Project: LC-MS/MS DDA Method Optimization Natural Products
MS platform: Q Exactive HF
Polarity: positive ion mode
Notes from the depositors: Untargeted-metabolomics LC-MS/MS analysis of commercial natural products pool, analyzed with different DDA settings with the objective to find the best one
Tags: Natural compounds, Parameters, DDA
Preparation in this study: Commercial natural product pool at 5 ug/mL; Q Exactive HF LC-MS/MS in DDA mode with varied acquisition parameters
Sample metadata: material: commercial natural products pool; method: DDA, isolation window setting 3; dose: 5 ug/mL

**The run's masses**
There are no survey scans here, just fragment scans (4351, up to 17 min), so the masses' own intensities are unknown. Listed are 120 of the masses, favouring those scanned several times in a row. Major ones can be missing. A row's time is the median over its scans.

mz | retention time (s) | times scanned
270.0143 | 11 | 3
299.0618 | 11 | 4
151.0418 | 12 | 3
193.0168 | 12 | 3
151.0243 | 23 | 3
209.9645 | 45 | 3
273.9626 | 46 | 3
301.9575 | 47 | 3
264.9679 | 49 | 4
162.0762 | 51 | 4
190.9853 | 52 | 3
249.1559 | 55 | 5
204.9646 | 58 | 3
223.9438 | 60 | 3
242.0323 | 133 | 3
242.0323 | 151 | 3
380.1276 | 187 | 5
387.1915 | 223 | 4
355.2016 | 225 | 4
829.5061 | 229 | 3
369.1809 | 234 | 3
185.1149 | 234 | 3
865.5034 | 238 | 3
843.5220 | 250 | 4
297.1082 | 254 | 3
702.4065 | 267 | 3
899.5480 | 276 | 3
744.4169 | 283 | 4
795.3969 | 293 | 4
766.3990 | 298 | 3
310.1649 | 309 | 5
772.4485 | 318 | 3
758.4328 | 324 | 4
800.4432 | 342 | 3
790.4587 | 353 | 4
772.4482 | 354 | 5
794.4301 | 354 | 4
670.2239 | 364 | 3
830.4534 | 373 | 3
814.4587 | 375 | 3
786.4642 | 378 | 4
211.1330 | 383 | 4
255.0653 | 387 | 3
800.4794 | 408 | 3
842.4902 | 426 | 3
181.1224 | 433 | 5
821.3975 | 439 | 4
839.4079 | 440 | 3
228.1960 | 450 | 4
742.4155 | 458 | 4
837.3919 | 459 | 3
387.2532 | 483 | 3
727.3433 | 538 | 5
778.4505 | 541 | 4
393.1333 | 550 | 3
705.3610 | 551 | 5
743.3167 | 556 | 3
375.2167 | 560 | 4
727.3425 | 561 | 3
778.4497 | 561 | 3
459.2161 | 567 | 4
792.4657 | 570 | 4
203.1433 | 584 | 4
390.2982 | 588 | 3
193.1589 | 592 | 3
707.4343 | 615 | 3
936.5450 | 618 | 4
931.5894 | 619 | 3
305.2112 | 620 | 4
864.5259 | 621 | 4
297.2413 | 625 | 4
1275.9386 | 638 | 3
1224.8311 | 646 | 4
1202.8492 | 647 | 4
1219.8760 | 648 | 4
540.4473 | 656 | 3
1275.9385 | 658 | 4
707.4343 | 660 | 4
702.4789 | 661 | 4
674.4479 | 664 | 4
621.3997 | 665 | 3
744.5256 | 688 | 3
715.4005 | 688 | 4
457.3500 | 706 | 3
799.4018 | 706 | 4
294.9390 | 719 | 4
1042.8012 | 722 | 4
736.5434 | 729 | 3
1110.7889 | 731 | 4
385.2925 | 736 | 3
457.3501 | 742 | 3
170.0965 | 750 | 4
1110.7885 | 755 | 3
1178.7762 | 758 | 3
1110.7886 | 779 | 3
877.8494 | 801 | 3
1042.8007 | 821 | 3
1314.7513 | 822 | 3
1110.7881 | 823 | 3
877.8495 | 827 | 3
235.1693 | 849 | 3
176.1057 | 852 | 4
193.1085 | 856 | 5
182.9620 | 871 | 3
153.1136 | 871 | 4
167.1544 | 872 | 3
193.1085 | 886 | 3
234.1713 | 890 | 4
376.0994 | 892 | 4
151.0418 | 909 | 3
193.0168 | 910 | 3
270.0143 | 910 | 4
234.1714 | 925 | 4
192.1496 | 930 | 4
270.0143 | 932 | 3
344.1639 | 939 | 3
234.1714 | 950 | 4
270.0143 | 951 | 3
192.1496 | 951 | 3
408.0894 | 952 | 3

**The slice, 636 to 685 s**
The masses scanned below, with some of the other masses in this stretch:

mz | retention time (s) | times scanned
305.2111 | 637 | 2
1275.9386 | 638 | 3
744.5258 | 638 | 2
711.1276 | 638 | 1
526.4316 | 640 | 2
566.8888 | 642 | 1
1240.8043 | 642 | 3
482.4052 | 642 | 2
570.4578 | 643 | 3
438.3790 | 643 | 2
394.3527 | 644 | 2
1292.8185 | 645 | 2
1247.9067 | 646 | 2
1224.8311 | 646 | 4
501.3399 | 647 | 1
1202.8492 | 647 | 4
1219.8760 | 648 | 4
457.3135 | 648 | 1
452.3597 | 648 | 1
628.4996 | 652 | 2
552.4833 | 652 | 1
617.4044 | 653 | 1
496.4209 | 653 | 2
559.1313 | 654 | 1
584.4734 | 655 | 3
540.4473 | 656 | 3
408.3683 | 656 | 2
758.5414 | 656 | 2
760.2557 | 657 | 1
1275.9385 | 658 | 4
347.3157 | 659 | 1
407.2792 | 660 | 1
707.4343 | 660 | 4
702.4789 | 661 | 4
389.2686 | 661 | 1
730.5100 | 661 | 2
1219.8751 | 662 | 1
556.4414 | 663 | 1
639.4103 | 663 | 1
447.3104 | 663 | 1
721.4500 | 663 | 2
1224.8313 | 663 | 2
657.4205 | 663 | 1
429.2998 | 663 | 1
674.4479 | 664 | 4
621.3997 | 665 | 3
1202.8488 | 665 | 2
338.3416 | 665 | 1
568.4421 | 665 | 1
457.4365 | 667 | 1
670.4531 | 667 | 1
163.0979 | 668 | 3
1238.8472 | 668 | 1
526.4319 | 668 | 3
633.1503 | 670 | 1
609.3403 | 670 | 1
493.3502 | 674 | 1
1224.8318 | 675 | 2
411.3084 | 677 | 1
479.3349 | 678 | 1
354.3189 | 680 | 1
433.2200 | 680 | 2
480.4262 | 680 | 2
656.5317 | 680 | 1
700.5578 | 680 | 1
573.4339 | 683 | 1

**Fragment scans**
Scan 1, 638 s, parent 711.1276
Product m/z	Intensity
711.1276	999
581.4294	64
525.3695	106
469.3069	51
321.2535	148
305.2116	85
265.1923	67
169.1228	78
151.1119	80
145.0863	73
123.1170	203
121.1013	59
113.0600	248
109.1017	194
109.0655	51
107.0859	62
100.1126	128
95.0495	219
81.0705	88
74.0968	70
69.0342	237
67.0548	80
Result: Low-mass fragments fit 123.1170 C9H15+, 113.0600 C6H9O2+, 109.1017 C8H13+, 100.1126 C6H14N+, 95.0495 C6H7O+.

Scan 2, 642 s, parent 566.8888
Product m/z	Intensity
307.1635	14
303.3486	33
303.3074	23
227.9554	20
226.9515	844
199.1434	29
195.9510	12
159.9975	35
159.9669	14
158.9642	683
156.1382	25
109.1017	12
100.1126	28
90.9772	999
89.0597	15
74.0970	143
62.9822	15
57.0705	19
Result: Likely salt cluster ion. Confidence 0.80.

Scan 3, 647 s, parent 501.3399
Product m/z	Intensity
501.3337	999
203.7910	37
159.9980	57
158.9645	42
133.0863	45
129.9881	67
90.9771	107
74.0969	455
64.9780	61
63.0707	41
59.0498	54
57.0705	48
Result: Low-mass fragments fit 133.0863 C6H13O3+, 74.0969 C4H12N+.

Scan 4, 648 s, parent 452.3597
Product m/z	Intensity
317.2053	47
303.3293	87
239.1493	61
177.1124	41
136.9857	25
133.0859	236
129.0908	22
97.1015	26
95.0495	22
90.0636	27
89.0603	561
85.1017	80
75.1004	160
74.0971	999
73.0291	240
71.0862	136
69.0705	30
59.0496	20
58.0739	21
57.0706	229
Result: Peaks explained: 133.0859 C6H13O3+, 89.0603 C4H9O2+, 73.0291 C3H5O2+. Best ion formula, uncertain: C23H50NO7+. Confidence 0.53.

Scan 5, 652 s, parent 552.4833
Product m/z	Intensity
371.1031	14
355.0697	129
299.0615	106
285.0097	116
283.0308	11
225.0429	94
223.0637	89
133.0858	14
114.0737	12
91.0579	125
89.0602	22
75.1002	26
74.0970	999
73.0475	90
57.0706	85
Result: Best ion formula, uncertain: C30H66NO7+. This spectrum alone may not be enough to confirm it. Confidence 0.77.

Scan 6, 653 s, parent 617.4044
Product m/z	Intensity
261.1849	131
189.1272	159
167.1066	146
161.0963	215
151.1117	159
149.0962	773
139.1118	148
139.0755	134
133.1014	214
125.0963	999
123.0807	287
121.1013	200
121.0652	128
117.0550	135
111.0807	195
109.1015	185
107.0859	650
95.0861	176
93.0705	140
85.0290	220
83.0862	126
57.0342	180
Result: Assigned ions: 149.0962 C10H13O+, 125.0963 C8H13O+, 107.0859 C8H11+. Best ion formula, uncertain: C36H57O8+. Confidence 0.58.

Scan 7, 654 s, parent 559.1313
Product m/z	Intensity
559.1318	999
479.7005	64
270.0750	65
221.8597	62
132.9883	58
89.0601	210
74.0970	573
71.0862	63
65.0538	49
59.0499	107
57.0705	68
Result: Low-mass fragments fit 89.0601 C4H9O2+, 74.0970 C4H12N+. Commonly read as 89.0601 (polyethylene glycol unit), though other structures fit.

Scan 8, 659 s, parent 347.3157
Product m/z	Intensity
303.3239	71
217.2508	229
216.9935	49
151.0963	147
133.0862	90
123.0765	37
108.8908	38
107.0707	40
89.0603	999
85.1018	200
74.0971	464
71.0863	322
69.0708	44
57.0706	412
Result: Assigned product ions: 71.0863 C5H11+, 57.0706 C4H9+. Tentatively 2-[2-(2-tetradecoxyethoxy)ethoxy]ethanol, CCCCCCCCCCCCCCOCCOCCOCCO or a related isomer (C20H42O4, [M+H]+). Confidence 0.69. Class: Organooxygen compounds.

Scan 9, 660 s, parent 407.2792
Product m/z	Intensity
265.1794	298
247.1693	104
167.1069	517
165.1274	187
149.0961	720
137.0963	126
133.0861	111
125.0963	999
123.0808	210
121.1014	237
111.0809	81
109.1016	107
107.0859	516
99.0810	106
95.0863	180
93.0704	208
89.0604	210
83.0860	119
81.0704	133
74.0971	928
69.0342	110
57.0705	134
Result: Fragments: 265.1794 C16H25O3+, 167.1069 C10H15O2+, 149.0961 C10H13O+, 125.0963 C8H13O+, 121.1014 C9H13+, 107.0859 C8H11+. Composition C24H39O5+; not identified further. Confidence 0.99.

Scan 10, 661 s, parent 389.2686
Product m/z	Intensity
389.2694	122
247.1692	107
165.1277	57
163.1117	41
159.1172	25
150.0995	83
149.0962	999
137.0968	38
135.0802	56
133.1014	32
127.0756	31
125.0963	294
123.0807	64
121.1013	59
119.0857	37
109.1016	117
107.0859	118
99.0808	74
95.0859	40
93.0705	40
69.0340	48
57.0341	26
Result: Best ion formula, uncertain: C24H37O4+. Confidence 0.82.

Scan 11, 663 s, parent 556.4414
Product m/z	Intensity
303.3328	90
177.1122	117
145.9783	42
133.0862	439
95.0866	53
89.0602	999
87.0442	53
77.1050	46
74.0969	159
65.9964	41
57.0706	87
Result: Assigned ions: 177.1122 C8H17O4+, 133.0862 C6H13O3+, 89.0602 C4H9O2+, 57.0706 C4H9+. Likely Octaethylene glycol monododecyl ether, CCCCCCCCCCCCOCCOCCOCCOCCOCCOCCOCCOCCO or a close isomer (C28H58O9, [M+NH4]+). Confidence 0.71. Class: Organooxygen compounds.

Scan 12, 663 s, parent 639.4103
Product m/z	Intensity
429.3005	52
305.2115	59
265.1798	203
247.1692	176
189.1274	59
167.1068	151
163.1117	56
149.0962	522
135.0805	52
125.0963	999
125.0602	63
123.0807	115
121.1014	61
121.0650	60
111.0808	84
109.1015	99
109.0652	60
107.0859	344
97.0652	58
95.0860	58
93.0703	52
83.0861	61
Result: Composition C35H59O10+; not identified further. Confidence 0.99. Class: Fatty Acyls.

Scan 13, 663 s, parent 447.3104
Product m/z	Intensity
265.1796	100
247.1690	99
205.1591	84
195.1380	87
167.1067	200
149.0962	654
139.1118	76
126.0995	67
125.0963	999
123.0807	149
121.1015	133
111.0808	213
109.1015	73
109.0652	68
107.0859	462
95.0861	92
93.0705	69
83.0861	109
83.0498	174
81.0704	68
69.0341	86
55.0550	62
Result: Peaks explained: 149.0962 C10H13O+, 125.0963 C8H13O+. Best ion formula, uncertain: C27H43O5+. Confidence 0.74.

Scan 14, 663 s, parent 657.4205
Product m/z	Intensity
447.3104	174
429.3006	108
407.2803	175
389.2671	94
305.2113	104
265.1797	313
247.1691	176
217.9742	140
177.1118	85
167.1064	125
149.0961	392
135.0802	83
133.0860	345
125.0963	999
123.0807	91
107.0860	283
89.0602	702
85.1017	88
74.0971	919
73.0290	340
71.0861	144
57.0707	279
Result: Assigned ions: 265.1797 C16H25O3+, 149.0961 C10H13O+, 133.0860 C6H13O3+, 125.0963 C8H13O+, 89.0602 C4H9O2+, 73.0290 C3H5O2+. Tentatively Monensin B, COC(C(C)C(=O)O)C(C)C1OC2(CCC(C)(C3CCC(C)(C4OC(C5OC(O)(CO)C(C)CC5C)CC4C)O3)O2)CC(O)C1C or a related isomer (C35H60O11, [M+H]+). Confidence 0.52.
Chance of each structure for C35H60O11 [M+H]+: 32% Monensin B, COC(C(C)C(=O)O)C(C)C1OC2(CCC(C)(C3CCC(C)(C4OC(C5OC(O)(CO)C(C)CC5C)CC4C)O3)O2)CC(O)C1C; 68% not listed

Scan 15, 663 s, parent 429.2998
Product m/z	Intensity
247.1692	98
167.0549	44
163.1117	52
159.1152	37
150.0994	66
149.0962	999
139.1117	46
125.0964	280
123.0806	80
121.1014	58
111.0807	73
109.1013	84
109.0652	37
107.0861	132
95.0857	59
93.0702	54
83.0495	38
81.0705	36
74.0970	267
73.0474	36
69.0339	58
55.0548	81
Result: Fragment formulas: 149.0962 C10H13O+, 125.0964 C8H13O+, 107.0861 C8H11+. Composition C27H41O4+; not identified further. Confidence 0.99.

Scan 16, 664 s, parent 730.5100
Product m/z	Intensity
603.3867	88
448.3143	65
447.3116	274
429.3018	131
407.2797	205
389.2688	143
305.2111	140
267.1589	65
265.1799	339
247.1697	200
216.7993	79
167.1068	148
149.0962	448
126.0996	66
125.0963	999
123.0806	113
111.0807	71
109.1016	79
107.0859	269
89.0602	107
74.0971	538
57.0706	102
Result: Assigned product ions: 265.1799 C16H25O3+, 149.0962 C10H13O+, 125.0963 C8H13O+. Composition C39H72NO11+; not identified further. Confidence 0.95.

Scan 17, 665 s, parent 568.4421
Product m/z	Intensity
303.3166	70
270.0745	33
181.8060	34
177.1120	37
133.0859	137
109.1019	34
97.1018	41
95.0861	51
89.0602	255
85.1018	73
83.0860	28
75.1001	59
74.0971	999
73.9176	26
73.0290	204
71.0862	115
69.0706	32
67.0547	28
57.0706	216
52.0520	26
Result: Best ion formula, uncertain: C29H62NO9+. This spectrum alone may not be enough to confirm it. Confidence 0.61.

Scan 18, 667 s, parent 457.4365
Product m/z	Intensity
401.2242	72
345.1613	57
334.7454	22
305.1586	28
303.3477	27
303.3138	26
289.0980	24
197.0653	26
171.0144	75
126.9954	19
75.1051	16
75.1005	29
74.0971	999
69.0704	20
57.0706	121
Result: Tentative formulas, best first: C27H57N2O3+, score 0.18. Low-mass fragments fit 74.0971 C4H12N+.

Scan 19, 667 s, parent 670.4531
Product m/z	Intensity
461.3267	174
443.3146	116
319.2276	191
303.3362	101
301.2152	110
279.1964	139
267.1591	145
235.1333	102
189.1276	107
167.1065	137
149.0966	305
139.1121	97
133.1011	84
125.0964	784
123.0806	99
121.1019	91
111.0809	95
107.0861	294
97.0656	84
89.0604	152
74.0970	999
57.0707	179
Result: Assigned product ions: 461.3267 C28H45O5+, 319.2276 C20H31O3+, 149.0966 C10H13O+, 125.0964 C8H13O+, 107.0861 C8H11+, 57.0707 C4H9+. Composition C36H64NO10+; not identified further. Confidence 0.91.

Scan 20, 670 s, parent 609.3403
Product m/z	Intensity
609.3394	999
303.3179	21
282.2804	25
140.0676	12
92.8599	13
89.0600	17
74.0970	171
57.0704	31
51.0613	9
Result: Low-mass fragments fit 89.0600 C4H9O2+, 74.0970 C4H12N+, 57.0704 C4H9+.

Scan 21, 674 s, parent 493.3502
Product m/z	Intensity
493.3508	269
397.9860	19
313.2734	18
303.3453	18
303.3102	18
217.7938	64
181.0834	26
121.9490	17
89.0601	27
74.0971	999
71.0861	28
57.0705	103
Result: Low-mass fragments fit 74.0971 C4H12N+.

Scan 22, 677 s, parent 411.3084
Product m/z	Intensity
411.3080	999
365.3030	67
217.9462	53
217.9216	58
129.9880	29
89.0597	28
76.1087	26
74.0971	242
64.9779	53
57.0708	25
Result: Mass differences fit CH2O2 to 365.3030. Low-mass fragments fit 89.0597 C4H9O2+.

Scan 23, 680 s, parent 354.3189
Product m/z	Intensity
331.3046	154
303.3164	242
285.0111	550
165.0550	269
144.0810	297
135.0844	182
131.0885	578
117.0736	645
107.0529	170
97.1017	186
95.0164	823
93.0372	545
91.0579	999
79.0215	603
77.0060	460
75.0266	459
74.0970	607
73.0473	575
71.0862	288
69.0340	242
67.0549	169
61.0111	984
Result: Low-mass fragments fit 144.0810 C10H10N+, 97.1017 C7H13+, 74.0970 C4H12N+, 71.0862 C5H11+, 69.0340 C4H5O+.

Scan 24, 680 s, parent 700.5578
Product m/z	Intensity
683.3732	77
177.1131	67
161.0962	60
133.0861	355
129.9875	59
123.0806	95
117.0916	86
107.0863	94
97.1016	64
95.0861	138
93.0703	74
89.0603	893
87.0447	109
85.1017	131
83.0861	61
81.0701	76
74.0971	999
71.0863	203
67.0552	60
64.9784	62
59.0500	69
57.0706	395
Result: Assigned ions: 133.0861 C6H13O3+, 89.0603 C4H9O2+, 57.0706 C4H9+. Composition C36H78NO11+; not identified further. Confidence 0.98. Class: Organooxygen compounds.

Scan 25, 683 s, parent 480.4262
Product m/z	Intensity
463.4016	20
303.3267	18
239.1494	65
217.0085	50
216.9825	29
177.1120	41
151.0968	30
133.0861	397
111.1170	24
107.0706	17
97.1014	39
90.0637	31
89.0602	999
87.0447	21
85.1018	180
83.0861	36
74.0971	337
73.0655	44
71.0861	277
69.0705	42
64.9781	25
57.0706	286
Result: Assigned ions: 239.1494 C10H23O6+, 85.1018 C6H13+, 71.0861 C5H11+, 57.0706 C4H9+. Composition C26H58NO6+; not identified further. Confidence 0.98. Class: Organooxygen compounds.

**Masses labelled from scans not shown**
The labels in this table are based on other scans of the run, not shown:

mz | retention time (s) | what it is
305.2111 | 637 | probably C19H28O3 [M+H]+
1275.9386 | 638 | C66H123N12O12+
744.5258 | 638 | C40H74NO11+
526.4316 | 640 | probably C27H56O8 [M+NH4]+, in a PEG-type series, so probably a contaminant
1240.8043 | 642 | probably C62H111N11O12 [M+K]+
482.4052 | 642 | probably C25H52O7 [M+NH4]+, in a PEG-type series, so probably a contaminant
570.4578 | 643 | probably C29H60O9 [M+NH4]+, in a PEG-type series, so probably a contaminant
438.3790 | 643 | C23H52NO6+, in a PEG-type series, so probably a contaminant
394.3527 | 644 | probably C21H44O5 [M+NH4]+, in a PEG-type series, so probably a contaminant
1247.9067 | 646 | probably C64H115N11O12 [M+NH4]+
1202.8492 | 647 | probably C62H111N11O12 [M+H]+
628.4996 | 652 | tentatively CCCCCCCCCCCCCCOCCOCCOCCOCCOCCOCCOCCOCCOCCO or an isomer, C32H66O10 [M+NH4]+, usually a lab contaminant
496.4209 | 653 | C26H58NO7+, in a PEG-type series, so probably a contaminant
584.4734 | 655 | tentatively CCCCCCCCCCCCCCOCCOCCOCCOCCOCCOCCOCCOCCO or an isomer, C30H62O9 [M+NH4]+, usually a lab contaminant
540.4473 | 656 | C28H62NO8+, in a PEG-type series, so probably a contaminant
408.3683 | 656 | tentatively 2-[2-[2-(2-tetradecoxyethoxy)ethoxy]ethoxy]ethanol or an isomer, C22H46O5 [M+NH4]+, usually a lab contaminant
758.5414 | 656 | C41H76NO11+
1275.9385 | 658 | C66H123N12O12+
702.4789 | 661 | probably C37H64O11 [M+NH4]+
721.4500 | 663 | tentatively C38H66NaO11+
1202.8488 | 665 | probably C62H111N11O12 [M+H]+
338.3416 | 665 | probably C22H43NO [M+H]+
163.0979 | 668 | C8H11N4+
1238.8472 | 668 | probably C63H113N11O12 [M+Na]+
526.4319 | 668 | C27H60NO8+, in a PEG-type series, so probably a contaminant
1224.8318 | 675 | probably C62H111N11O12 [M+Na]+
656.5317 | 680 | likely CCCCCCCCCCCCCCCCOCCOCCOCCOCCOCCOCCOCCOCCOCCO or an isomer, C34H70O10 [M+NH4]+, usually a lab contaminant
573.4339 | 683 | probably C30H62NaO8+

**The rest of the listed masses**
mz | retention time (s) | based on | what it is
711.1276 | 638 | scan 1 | not assigned
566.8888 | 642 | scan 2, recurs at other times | probably a salt cluster ion (perhaps background, or a peak's tail)
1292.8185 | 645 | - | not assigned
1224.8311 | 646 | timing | probably [M+Na]+ of the molecule that gives 1202.8492 (C62H111N11O12)
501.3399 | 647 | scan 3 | not assigned
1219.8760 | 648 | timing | probably [M+NH4]+ of the molecule that gives 1202.8492 (C62H111N11O12)
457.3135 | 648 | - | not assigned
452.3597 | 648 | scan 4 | tentatively C23H50NO7+
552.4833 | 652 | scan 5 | tentatively C30H66NO7+
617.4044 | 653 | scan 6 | tentatively C36H57O8+
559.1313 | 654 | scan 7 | not assigned
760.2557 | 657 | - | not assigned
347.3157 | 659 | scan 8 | tentatively 2-[2-(2-tetradecoxyethoxy)ethoxy]ethanol or an isomer, C20H42O4 [M+H]+, usually a lab contaminant
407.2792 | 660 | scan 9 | C24H39O5+
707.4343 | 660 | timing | probably [M+Na]+ of the molecule that gives 702.4789 (C37H64O11)
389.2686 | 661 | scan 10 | tentatively C24H37O4+
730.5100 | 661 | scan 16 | C39H72NO11+
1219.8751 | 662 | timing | probably [M+NH4]+ of the molecule that gives 1202.8488 (C62H111N11O12)
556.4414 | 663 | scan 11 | likely Octaethylene glycol monododecyl ether or an isomer, C28H58O9 [M+NH4]+, usually a lab contaminant
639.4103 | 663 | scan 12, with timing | probably [M+H-H2O]+ of the molecule that gives 657.4205 (tentatively Monensin B or an isomer)
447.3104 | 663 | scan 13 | tentatively C27H43O5+
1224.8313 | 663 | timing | probably [M+Na]+ of the molecule that gives 1202.8488 (C62H111N11O12)
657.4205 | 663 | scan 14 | tentatively Monensin B or an isomer, C35H60O11 [M+H]+
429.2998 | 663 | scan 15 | C27H41O4+
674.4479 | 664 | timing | probably [M+NH4]+ of the molecule that gives 657.4205 (tentatively Monensin B or an isomer)
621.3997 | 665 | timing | probably [M+H-2H2O]+ of the molecule that gives 657.4205 (tentatively Monensin B or an isomer)
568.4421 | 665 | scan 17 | tentatively C29H62NO9+
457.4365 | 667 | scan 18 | not assigned
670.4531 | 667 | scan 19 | C36H64NO10+
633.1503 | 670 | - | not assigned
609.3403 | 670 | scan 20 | not assigned
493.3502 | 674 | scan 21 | not assigned
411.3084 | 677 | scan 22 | not assigned
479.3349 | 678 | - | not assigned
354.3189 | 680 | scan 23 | not assigned
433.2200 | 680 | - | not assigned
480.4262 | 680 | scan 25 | C26H58NO6+, in a PEG-type series, so probably a contaminant
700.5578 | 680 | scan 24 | C36H78NO11+, in a PEG-type series, so probably a contaminant

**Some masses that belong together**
- At 647 s, 3 masses probably come from one molecule, C62H111N11O12: 1202.8492 [M+H]+, 1224.8311 [M+Na]+ and 1219.8760 [M+NH4]+.
- At 661 s, 2 masses probably come from one molecule, C37H64O11: 702.4789 [M+NH4]+ and 707.4343 [M+Na]+.
- At 663 s, 4 masses probably come from one molecule, tentatively Monensin B or an isomer (C35H60O11): 657.4205 [M+H]+, 674.4479 [M+NH4]+, 639.4103 [M+H-H2O]+ and 621.3997 [M+H-2H2O]+.
- At 665 s, 3 masses probably come from one molecule, C62H111N11O12: 1202.8488 [M+H]+, 1224.8313 [M+Na]+ and 1219.8751 [M+NH4]+.